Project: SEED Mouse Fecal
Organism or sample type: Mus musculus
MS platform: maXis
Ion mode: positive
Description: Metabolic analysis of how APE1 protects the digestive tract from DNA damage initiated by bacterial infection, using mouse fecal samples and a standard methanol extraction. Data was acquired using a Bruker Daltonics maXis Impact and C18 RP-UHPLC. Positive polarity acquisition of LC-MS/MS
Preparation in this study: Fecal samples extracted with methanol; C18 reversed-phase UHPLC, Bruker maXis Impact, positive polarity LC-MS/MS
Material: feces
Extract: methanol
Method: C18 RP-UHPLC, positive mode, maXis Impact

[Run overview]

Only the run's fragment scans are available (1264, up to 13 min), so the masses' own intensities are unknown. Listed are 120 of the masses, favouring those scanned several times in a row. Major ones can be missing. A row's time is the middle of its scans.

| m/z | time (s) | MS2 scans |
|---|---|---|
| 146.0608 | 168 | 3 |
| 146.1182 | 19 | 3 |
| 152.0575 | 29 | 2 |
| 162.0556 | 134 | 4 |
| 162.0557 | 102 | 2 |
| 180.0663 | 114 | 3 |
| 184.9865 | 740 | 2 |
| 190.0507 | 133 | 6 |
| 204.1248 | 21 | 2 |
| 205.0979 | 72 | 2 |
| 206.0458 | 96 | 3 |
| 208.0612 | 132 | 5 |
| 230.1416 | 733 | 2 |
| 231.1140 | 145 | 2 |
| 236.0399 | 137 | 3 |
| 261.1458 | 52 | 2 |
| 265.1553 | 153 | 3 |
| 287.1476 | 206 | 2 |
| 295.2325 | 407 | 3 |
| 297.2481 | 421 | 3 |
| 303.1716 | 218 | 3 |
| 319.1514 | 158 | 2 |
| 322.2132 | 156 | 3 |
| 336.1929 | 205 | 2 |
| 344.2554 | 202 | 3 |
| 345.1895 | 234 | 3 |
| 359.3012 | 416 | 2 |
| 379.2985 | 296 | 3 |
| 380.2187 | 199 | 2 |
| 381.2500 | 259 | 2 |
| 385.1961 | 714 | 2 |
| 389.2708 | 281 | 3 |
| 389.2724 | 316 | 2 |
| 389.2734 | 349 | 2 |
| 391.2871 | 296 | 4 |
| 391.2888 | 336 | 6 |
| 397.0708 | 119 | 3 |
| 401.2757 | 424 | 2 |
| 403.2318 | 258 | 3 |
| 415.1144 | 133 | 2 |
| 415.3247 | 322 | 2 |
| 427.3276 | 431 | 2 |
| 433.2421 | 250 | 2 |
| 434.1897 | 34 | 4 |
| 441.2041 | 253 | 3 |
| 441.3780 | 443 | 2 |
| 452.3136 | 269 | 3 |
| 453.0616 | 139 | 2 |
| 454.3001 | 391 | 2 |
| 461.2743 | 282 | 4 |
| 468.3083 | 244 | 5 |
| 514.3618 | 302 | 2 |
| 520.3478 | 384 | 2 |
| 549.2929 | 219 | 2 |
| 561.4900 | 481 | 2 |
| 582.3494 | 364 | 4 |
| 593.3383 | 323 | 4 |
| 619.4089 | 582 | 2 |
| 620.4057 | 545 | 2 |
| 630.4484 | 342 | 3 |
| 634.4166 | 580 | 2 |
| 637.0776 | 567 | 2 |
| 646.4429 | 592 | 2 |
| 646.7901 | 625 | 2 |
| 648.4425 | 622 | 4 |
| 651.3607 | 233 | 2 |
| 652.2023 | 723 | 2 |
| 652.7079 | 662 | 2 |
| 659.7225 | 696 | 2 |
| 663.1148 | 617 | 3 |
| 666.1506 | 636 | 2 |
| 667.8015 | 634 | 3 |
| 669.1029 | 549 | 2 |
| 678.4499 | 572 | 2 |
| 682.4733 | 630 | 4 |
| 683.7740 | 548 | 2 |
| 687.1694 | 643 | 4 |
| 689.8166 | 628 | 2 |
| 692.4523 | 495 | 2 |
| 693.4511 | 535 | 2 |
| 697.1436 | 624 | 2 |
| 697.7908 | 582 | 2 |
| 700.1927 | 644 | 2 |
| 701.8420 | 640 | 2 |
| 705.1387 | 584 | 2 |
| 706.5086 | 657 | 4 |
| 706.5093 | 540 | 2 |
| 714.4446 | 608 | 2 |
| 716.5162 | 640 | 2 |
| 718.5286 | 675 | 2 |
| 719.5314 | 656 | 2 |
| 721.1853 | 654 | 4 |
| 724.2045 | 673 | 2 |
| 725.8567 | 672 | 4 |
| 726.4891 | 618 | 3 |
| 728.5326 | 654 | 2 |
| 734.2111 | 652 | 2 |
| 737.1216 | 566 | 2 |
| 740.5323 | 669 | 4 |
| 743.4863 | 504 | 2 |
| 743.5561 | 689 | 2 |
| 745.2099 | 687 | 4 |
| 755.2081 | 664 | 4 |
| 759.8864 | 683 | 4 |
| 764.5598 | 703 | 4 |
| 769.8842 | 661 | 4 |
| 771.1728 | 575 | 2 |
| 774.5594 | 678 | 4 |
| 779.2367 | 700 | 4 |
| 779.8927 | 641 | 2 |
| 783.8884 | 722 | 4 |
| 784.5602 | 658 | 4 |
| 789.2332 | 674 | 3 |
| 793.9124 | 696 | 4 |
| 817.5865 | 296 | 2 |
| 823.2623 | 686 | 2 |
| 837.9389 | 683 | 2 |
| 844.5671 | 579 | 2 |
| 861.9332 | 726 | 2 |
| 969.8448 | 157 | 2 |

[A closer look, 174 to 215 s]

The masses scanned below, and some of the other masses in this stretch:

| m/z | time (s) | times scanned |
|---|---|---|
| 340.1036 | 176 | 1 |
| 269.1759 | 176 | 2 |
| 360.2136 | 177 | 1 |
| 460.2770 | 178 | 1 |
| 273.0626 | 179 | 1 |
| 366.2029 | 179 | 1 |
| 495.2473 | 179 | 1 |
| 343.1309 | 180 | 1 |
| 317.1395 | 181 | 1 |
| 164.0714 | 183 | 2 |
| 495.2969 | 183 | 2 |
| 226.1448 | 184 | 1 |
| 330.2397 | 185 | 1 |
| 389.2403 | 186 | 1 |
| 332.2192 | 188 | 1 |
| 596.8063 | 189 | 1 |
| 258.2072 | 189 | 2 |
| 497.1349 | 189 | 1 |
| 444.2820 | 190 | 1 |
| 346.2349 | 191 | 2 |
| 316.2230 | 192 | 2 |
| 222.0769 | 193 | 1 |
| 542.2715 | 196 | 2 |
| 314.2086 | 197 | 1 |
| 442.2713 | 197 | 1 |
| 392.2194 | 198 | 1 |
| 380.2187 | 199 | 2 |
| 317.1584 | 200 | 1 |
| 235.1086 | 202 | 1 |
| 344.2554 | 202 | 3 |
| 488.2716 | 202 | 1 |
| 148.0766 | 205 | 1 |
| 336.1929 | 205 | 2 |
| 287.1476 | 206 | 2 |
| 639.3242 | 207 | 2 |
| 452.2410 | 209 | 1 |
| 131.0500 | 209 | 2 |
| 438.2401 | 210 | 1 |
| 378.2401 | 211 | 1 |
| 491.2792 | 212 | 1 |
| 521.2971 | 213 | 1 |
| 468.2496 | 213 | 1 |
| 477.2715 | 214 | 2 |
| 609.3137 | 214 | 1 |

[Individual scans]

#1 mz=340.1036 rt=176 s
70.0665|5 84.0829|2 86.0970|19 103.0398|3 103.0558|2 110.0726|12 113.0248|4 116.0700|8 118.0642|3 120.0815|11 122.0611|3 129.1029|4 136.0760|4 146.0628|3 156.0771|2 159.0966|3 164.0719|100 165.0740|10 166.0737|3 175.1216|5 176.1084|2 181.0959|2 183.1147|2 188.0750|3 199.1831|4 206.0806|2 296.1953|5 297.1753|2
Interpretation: Ion C15H18NO8+, likely [M+H]+ of C15H17NO8; structure open. (p = 0.91).
Peaks: 70.0665 C4H8N+ | 86.0970 C5H12N+ | 113.0248 C5H5O3+ | 120.0815 C8H10N+ | 164.0719 C9H10NO2+

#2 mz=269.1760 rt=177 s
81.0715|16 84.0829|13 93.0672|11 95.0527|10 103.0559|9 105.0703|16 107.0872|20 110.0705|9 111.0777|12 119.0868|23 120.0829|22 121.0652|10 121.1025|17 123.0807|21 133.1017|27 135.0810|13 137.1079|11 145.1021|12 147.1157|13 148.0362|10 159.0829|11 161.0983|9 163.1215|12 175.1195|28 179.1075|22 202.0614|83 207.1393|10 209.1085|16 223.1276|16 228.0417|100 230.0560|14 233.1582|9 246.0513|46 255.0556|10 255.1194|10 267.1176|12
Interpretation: Best ion formula, uncertain: C15H25O4+. Some main peaks are unassigned, so the spectrum may be mixed.

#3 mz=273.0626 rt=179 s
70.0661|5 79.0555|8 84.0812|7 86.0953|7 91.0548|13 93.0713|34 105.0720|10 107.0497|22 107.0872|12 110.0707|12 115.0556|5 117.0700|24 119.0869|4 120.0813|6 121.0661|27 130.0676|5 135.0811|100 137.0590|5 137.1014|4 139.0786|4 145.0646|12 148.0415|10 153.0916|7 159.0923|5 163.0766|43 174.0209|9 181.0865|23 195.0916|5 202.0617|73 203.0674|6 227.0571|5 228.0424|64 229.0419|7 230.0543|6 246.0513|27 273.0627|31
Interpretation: Ion C12H9N4O4+, likely [M+H]+ of C12H8N4O4; structure open.

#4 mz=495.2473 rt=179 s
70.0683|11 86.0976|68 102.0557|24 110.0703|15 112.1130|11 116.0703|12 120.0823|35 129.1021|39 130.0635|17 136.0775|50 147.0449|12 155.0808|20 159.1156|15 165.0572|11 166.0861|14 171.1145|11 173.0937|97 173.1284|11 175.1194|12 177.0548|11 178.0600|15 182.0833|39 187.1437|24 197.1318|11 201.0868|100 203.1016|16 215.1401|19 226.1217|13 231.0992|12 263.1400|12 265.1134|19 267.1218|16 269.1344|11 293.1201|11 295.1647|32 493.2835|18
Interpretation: Best ion formula, uncertain: C23H35N4O8+. (p = 0.56).
Peaks: 86.0976 C5H12N+ | 102.0557 C4H8NO2+ | 112.1130 C7H14N+ | 120.0823 C8H10N+ | 136.0775 C8H10NO+ | 147.0449 C9H7O2+ | 166.0861 C7H10N4O+• | 171.1145 C8H15N2O2+ | 173.0937 C7H13N2O3+ | 175.1194 C6H15N4O2+ | 182.0833 C9H12NO3+ | 215.1401 C10H19N2O3+ | 231.0992 C9H15N2O5+ | 263.1400 C14H19N2O3+ | 267.1218 C9H19N2O7+ | 269.1344 C21H17+

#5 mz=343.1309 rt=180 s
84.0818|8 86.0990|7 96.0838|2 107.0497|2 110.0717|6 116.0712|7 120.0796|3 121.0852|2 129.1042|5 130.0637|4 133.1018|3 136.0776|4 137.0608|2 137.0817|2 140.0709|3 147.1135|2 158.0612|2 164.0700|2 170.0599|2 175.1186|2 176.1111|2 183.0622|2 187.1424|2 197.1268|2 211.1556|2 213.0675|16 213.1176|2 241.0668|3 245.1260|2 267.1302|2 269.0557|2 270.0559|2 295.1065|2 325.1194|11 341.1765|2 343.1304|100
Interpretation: Best ion formula, uncertain: C18H19N2O5+.

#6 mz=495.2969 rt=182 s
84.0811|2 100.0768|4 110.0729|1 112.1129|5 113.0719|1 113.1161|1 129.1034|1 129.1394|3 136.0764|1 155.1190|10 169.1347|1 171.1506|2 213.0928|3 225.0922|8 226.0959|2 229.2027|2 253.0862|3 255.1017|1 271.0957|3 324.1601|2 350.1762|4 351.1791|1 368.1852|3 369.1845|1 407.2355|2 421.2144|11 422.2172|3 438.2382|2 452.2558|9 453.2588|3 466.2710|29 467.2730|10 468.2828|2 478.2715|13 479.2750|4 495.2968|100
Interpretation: Ion C28H39N4O4+, likely [M+H]+ of C28H38N4O4; structure open. (p = 0.77).
Chance of each structure for C28H38N4O4 [M+H]+: O=C1CC2NCCCNCCCCN(CCCN1)C(=O)CCc1ccc(O)c(c1)Oc1ccc2cc1 (in silico) (0.17) | not listed (0.83)
Peaks: 84.0811 C5H10N+ | 100.0768 C5H10NO+ | 110.0729 C5H8N3+ | 112.1129 C7H14N+ | 113.0719 C5H9N2O+ | 129.1034 C6H13N2O+ | 129.1394 C7H17N2+ | 136.0764 C8H10NO+ | 155.1190 C8H15N2O+ | 169.1347 C9H17N2O+ | 171.1506 C9H19N2O+ | 213.0928 C14H13O2+ | 225.0922 C15H13O2+ | 229.2027 C11H25N4O+ | 271.0957 C14H13N3O3+• | 368.1852 C20H24N4O3+• | 369.1845 C21H25N2O4+ | 407.2355 C25H31N2O3+ loss of C3H8N2O | 421.2144 C25H29N2O4+ loss of C3H10N2 | 452.2558 C26H34N3O4+ loss of C2H5N | 466.2710 C27H36N3O4+ loss of CH3N | 478.2715 C28H36N3O4+ loss of NH3 | 495.2968 C28H39N4O4+ (precursor)

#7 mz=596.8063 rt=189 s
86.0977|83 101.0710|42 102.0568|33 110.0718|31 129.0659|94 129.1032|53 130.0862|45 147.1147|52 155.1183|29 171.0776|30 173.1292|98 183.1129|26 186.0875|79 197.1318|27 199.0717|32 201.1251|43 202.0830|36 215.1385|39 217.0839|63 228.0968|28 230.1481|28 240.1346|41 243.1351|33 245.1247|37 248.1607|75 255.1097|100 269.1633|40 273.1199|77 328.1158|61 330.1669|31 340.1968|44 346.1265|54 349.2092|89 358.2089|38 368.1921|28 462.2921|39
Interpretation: Small ions: 171.0776 C7H11N2O3+, 129.0659 C5H9N2O2+, 110.0718 C5H8N3+, 101.0710 C4H9N2O+, 86.0977 C5H12N+.

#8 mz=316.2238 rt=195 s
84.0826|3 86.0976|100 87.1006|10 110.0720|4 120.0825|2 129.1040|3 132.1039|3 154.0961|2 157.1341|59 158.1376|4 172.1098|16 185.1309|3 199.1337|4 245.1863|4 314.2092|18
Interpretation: Best ion formula, uncertain: C15H30N3O4+. (p = 0.82).
Peaks: 86.0976 C5H12N+ | 110.0720 C5H8N3+ | 157.1341 C8H17N2O+ | 172.1098 C7H14N3O2+ | 199.1337 C11H19O3+ | 245.1863 C12H25N2O3+ loss of C3H5NO

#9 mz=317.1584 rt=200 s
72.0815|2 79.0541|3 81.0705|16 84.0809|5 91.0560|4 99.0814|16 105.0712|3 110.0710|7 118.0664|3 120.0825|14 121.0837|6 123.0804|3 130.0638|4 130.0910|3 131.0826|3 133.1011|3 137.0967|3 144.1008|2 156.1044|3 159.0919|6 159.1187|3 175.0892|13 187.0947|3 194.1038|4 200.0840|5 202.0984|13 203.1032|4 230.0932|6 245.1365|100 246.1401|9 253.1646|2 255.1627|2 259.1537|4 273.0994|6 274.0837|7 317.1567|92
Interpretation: Tentative formulas, best first: C11H21N6O5+, score 0.09. Small ions: 159.0919 C10H11N2+, 120.0825 C8H10N+, 99.0814 C6H11O+, 81.0705 C6H9+.

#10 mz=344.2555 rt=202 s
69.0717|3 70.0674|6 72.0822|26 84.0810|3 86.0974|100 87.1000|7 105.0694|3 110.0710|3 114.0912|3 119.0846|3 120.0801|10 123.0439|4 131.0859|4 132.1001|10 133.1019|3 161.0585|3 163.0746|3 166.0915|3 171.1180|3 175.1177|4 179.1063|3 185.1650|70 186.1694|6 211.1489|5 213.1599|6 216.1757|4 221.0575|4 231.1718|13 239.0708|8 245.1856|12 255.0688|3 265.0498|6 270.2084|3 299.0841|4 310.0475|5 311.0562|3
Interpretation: Ion C17H34N3O4+, likely [M+H]+ of C17H33N3O4; structure open. This scan alone may not settle the call. (p = 0.92).
Peaks: 72.0822 C4H10N+ | 86.0974 C5H12N+ | 131.0859 C10H11+ | 211.1489 C16H19+ | 216.1757 C15H22N+ | 231.1718 C11H23N2O3+

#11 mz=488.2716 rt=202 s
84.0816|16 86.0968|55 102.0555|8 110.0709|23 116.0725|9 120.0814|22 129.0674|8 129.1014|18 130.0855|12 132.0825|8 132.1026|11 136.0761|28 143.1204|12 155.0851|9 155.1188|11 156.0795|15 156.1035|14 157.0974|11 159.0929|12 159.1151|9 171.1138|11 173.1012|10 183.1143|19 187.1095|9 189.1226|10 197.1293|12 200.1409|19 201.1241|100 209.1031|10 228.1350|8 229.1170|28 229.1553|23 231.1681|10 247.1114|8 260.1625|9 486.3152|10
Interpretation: Small ions: 159.0929 C10H11N2+, 156.1035 C8H14NO2+, 132.0825 C9H10N+, 120.0814 C8H10N+, 102.0555 C4H8NO2+, 86.0968 C5H12N+, 84.0816 C5H10N+.

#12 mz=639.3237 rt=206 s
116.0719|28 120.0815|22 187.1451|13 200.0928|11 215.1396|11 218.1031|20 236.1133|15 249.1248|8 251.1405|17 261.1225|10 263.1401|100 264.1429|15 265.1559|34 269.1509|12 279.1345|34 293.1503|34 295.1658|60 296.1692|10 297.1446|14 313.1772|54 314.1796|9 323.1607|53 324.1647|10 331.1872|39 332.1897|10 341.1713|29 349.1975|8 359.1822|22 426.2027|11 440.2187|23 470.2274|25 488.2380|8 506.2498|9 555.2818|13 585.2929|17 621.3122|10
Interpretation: Best ion formula, uncertain: C30H47N4O11+. (p = 0.64).
Chance of each structure for C30H46N4O11 [M+H]+: CC(C)CC(NC(=O)C(NCC(=O)C(O)C(O)C(O)CO)C(C)O)C(=O)NC(Cc1ccccc1)C(=O)N1CCCC1C(=O)O (in silico) (0.14) | not listed (0.86)
Peaks: 116.0719 C5H10NO2+ | 120.0815 C8H10N+ | 187.1451 C9H19N2O2+ | 200.0928 C9H14NO4+ | 215.1396 C10H19N2O3+ | 218.1031 C9H16NO5+ | 249.1248 C13H17N2O3+ | 251.1405 C13H19N2O3+ | 263.1401 C14H19N2O3+ | 265.1559 C14H21N2O3+ | 269.1509 C13H21N2O4+ | 279.1345 C14H19N2O4+ | 293.1503 C15H21N2O4+ | 295.1658 C15H23N2O4+ | 313.1772 C15H25N2O5+ | 323.1607 C16H23N2O5+ | 331.1872 C15H27N2O6+ | 341.1713 C16H25N2O6+ | 359.1822 C16H27N2O7+ | 426.2027 C20H30N2O8+• | 440.2187 C21H32N2O8+• | 555.2818 C28H43O11+ loss of C2H4N4

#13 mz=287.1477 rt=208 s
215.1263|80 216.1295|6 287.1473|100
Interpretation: Best ion formula, uncertain: C12H24NaO6+. (p = 0.90).
Peaks: 215.1263 C9H20NaO4+ loss of C3H4O2 | 287.1473 C12H24NaO6+ (precursor)

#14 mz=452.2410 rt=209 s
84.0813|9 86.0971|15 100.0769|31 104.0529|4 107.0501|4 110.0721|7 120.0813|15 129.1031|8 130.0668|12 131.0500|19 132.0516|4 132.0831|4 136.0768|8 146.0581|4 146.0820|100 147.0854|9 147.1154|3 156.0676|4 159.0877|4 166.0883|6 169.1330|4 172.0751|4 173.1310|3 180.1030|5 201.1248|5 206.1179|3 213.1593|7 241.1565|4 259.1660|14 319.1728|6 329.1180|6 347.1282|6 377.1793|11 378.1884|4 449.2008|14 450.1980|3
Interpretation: Ion C22H34N3O7+, likely [M+H]+ of C22H33N3O7; structure open. This scan alone may not settle the call. (p = 0.82).
Peaks: 84.0813 C5H10N+ | 86.0971 C5H12N+ | 100.0769 C5H10NO+ | 110.0721 C5H8N3+ | 120.0813 C8H10N+ | 129.1031 C6H13N2O+ | 130.0668 C9H8N+ | 131.0500 C9H7O+ | 136.0768 C8H10NO+ | 146.0820 C6H12NO3+ | 166.0883 C9H12NO2+ | 180.1030 C10H14NO2+ | 201.1248 C9H17N2O3+ | 259.1660 C12H23N2O4+

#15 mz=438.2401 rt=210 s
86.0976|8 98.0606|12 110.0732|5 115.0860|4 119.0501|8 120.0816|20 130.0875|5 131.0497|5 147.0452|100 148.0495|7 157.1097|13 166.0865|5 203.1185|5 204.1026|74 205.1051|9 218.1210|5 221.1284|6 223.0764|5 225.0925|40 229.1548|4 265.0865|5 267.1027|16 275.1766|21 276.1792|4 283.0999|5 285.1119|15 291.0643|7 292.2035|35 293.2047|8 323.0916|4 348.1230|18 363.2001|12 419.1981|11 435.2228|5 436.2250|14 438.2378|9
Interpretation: [M+H]+ of C25H31N3O4; probably Dicoumaroyl Spermidine, O=C(C=Cc1ccc(O)cc1)NCCCCNCCCNC(=O)C=Cc1ccc(O)cc1 or a near isomer. (p = 0.73).
Chance of each structure for C25H31N3O4 [M+H]+: Dicoumaroyl Spermidine, O=C(C=Cc1ccc(O)cc1)NCCCCNCCCNC(=O)C=Cc1ccc(O)cc1 (0.48) | O=C1CC(c2ccc(O)cc2)NCCCN(C(=O)C=Cc2ccc(O)cc2)CCCCN1 (0.18) | not listed (0.34)
Peaks: 86.0976 C5H12N+ | 98.0606 C5H8NO+ | 119.0501 C8H7O+ | 120.0816 C8H10N+ | 130.0875 C6H12NO2+ | 131.0497 C9H7O+ | 147.0452 C9H7O2+ | 166.0865 C9H12NO2+ | 203.1185 C12H15N2O+ | 204.1026 C12H14NO2+ | 223.0764 C15H11O2+ | 225.0925 C15H13O2+ | 267.1027 C17H15O3+ | 275.1766 C16H23N2O2+ | 283.0999 C17H15O4+ | 285.1119 C15H15N3O3+• | 292.2035 C16H26N3O2+ | 363.2001 C24H27O3+ loss of CH5N3O | 438.2378 C25H32N3O4+ (precursor)

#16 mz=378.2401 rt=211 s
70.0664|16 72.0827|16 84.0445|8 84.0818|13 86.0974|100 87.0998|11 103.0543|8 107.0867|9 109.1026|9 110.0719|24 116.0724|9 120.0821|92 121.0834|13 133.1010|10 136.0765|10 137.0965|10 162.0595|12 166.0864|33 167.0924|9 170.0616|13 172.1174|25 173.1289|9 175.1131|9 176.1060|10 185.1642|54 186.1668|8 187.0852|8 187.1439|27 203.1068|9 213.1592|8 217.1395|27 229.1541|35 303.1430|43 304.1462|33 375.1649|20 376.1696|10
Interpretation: Tentatively Val-Leu-Phe, CC(C)CC(NC(=O)C(N)C(C)C)C(=O)NC(Cc1ccccc1)C(=O)O or a related isomer (C20H31N3O4, [M+H]+).

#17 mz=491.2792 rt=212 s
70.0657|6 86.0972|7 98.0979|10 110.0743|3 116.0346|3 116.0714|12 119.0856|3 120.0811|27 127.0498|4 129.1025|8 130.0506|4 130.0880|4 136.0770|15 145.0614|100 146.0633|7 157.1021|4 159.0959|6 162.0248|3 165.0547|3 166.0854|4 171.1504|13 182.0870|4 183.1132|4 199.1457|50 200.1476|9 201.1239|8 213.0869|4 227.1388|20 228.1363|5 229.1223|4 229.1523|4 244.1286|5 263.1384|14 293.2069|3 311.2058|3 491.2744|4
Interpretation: Small ions: 145.0614 C5H9N2O3+, 136.0770 C8H10NO+, 120.0811 C8H10N+, 116.0714 C5H10NO2+, 98.0979 C6H12N+, 86.0972 C5H12N+, 70.0657 C4H8N+.

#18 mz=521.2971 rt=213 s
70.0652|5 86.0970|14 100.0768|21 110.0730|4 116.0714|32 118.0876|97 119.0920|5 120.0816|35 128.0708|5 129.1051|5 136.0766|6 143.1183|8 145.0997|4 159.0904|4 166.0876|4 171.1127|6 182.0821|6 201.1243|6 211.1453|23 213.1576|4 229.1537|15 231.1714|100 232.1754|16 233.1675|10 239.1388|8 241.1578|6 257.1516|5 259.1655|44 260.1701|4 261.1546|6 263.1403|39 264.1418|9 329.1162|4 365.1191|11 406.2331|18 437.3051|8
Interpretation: Best ion formula, uncertain: C26H41N4O7+. (p = 0.51).
Peaks: 70.0652 C4H8N+ | 86.0970 C5H12N+ | 100.0768 C5H10NO+ | 116.0714 C5H10NO2+ | 118.0876 C5H12NO2+ | 120.0816 C8H10N+ | 128.0708 C6H10NO2+ | 136.0766 C8H10NO+ | 143.1183 C7H15N2O+ | 166.0876 C9H12NO2+ | 182.0821 C9H12NO3+ | 201.1243 C9H17N2O3+ | 211.1453 C11H19N2O2+ | 231.1714 C11H23N2O3+ | 233.1675 C14H21N2O+ | 257.1516 C12H21N2O4+ | 259.1655 C12H23N2O4+ | 263.1403 C14H19N2O3+ | 437.3051 C24H41N2O5+ loss of C2N2O2

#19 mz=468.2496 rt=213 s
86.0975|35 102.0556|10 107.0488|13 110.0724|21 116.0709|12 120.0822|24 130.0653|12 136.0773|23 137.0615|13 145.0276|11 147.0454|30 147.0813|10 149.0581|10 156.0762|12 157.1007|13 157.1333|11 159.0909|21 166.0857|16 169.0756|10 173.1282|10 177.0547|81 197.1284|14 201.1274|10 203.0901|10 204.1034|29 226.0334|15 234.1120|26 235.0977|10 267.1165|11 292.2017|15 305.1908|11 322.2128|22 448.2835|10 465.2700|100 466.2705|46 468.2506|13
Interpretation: Ion C26H34N3O5+, likely [M+H]+ of C26H33N3O5; structure open. This scan alone may not settle the call. (p = 0.83).
Chance of each structure for C26H33N3O5 [M+H]+: COc1cc(C=CC(=O)NCCCNCCCCNC(=O)C=Cc2ccc(O)cc2)ccc1O (0.08) | COc1cc(C=CC(=O)NCCCCNCCCNC(=O)C=Cc2ccc(O)cc2)ccc1O (0.06) | COc1cc(C=CC(=O)NCCCN(CCCCN)C(=O)C=Cc2ccc(O)cc2)ccc1O (0.06) | COc1cc(C=CC(=O)N(CCCN)CCCCNC(=O)C=Cc2ccc(O)cc2)ccc1O (0.05) | COc1cc(C=CC(=O)N(CCCCN)CCCNC(=O)C=Cc2ccc(O)cc2)ccc1O (0.04) | not listed (0.71)
Peaks: 86.0975 C5H12N+ | 102.0556 C4H8NO2+ | 107.0488 C5H5N3+• | 110.0724 C5H8N3+ | 116.0709 C5H10NO2+ | 120.0822 C8H10N+ | 130.0653 C9H8N+ | 136.0773 C8H10NO+ | 137.0615 C8H9O2+ | 147.0454 C9H7O2+ | 147.0813 C10H11O+ | 177.0547 C8H7N3O2+• | 201.1274 C12H15N3+• | 204.1034 C12H14NO2+ | 235.0977 C13H15O4+ | 322.2128 C17H28N3O3+ | 468.2506 C26H34N3O5+ (precursor)

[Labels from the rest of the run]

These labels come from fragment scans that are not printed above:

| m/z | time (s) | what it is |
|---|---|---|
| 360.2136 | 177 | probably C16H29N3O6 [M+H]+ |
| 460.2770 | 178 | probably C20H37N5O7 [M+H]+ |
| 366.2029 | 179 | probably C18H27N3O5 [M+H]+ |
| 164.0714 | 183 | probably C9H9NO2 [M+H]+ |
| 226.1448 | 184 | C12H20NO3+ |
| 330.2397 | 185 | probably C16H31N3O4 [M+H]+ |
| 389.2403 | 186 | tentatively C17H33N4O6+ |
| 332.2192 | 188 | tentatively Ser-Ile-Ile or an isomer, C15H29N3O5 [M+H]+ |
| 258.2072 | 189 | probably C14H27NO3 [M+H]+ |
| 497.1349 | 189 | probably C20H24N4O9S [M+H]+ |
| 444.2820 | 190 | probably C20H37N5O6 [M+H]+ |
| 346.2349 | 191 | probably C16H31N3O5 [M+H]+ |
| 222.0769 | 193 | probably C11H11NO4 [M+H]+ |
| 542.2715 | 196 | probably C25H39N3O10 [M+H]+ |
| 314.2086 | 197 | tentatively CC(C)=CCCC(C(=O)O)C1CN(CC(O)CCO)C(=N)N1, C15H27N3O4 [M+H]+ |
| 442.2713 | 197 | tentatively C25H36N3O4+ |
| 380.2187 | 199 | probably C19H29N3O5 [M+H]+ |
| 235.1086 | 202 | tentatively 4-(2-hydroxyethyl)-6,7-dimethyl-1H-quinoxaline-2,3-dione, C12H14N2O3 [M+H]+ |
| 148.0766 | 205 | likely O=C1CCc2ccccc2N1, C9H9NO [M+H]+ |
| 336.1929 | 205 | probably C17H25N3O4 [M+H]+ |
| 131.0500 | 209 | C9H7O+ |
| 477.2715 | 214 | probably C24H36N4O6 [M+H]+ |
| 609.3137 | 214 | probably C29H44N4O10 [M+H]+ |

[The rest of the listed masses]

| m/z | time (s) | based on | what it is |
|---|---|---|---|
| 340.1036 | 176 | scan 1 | probably C15H17NO8 [M+H]+ |
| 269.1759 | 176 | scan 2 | tentatively C15H25O4+ (the spectrum may be mixed) |
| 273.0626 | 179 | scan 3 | probably C12H8N4O4 [M+H]+ |
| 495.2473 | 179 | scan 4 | tentatively C23H35N4O8+ |
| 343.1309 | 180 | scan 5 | tentatively C18H19N2O5+ |
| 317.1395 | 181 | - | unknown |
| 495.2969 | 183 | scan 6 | probably C28H38N4O4 [M+H]+ |
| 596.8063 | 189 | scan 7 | unknown |
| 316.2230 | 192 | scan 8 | tentatively C15H30N3O4+ |
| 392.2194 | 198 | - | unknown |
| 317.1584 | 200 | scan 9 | unknown |
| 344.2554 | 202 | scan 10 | probably C17H33N3O4 [M+H]+ |
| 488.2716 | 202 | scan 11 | unknown |
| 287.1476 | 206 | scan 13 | tentatively C12H24NaO6+, in a PEG-type series, so probably a contaminant |
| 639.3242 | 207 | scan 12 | tentatively C30H47N4O11+ |
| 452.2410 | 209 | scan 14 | probably C22H33N3O7 [M+H]+ |
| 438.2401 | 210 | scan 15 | likely Dicoumaroyl Spermidine or an isomer, C25H31N3O4 [M+H]+ |
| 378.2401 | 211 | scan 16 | tentatively Val-Leu-Phe or an isomer, C20H31N3O4 [M+H]+ |
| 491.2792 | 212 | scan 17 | unknown |
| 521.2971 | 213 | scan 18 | tentatively C26H41N4O7+ |
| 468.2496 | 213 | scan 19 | probably C26H33N3O5 [M+H]+ |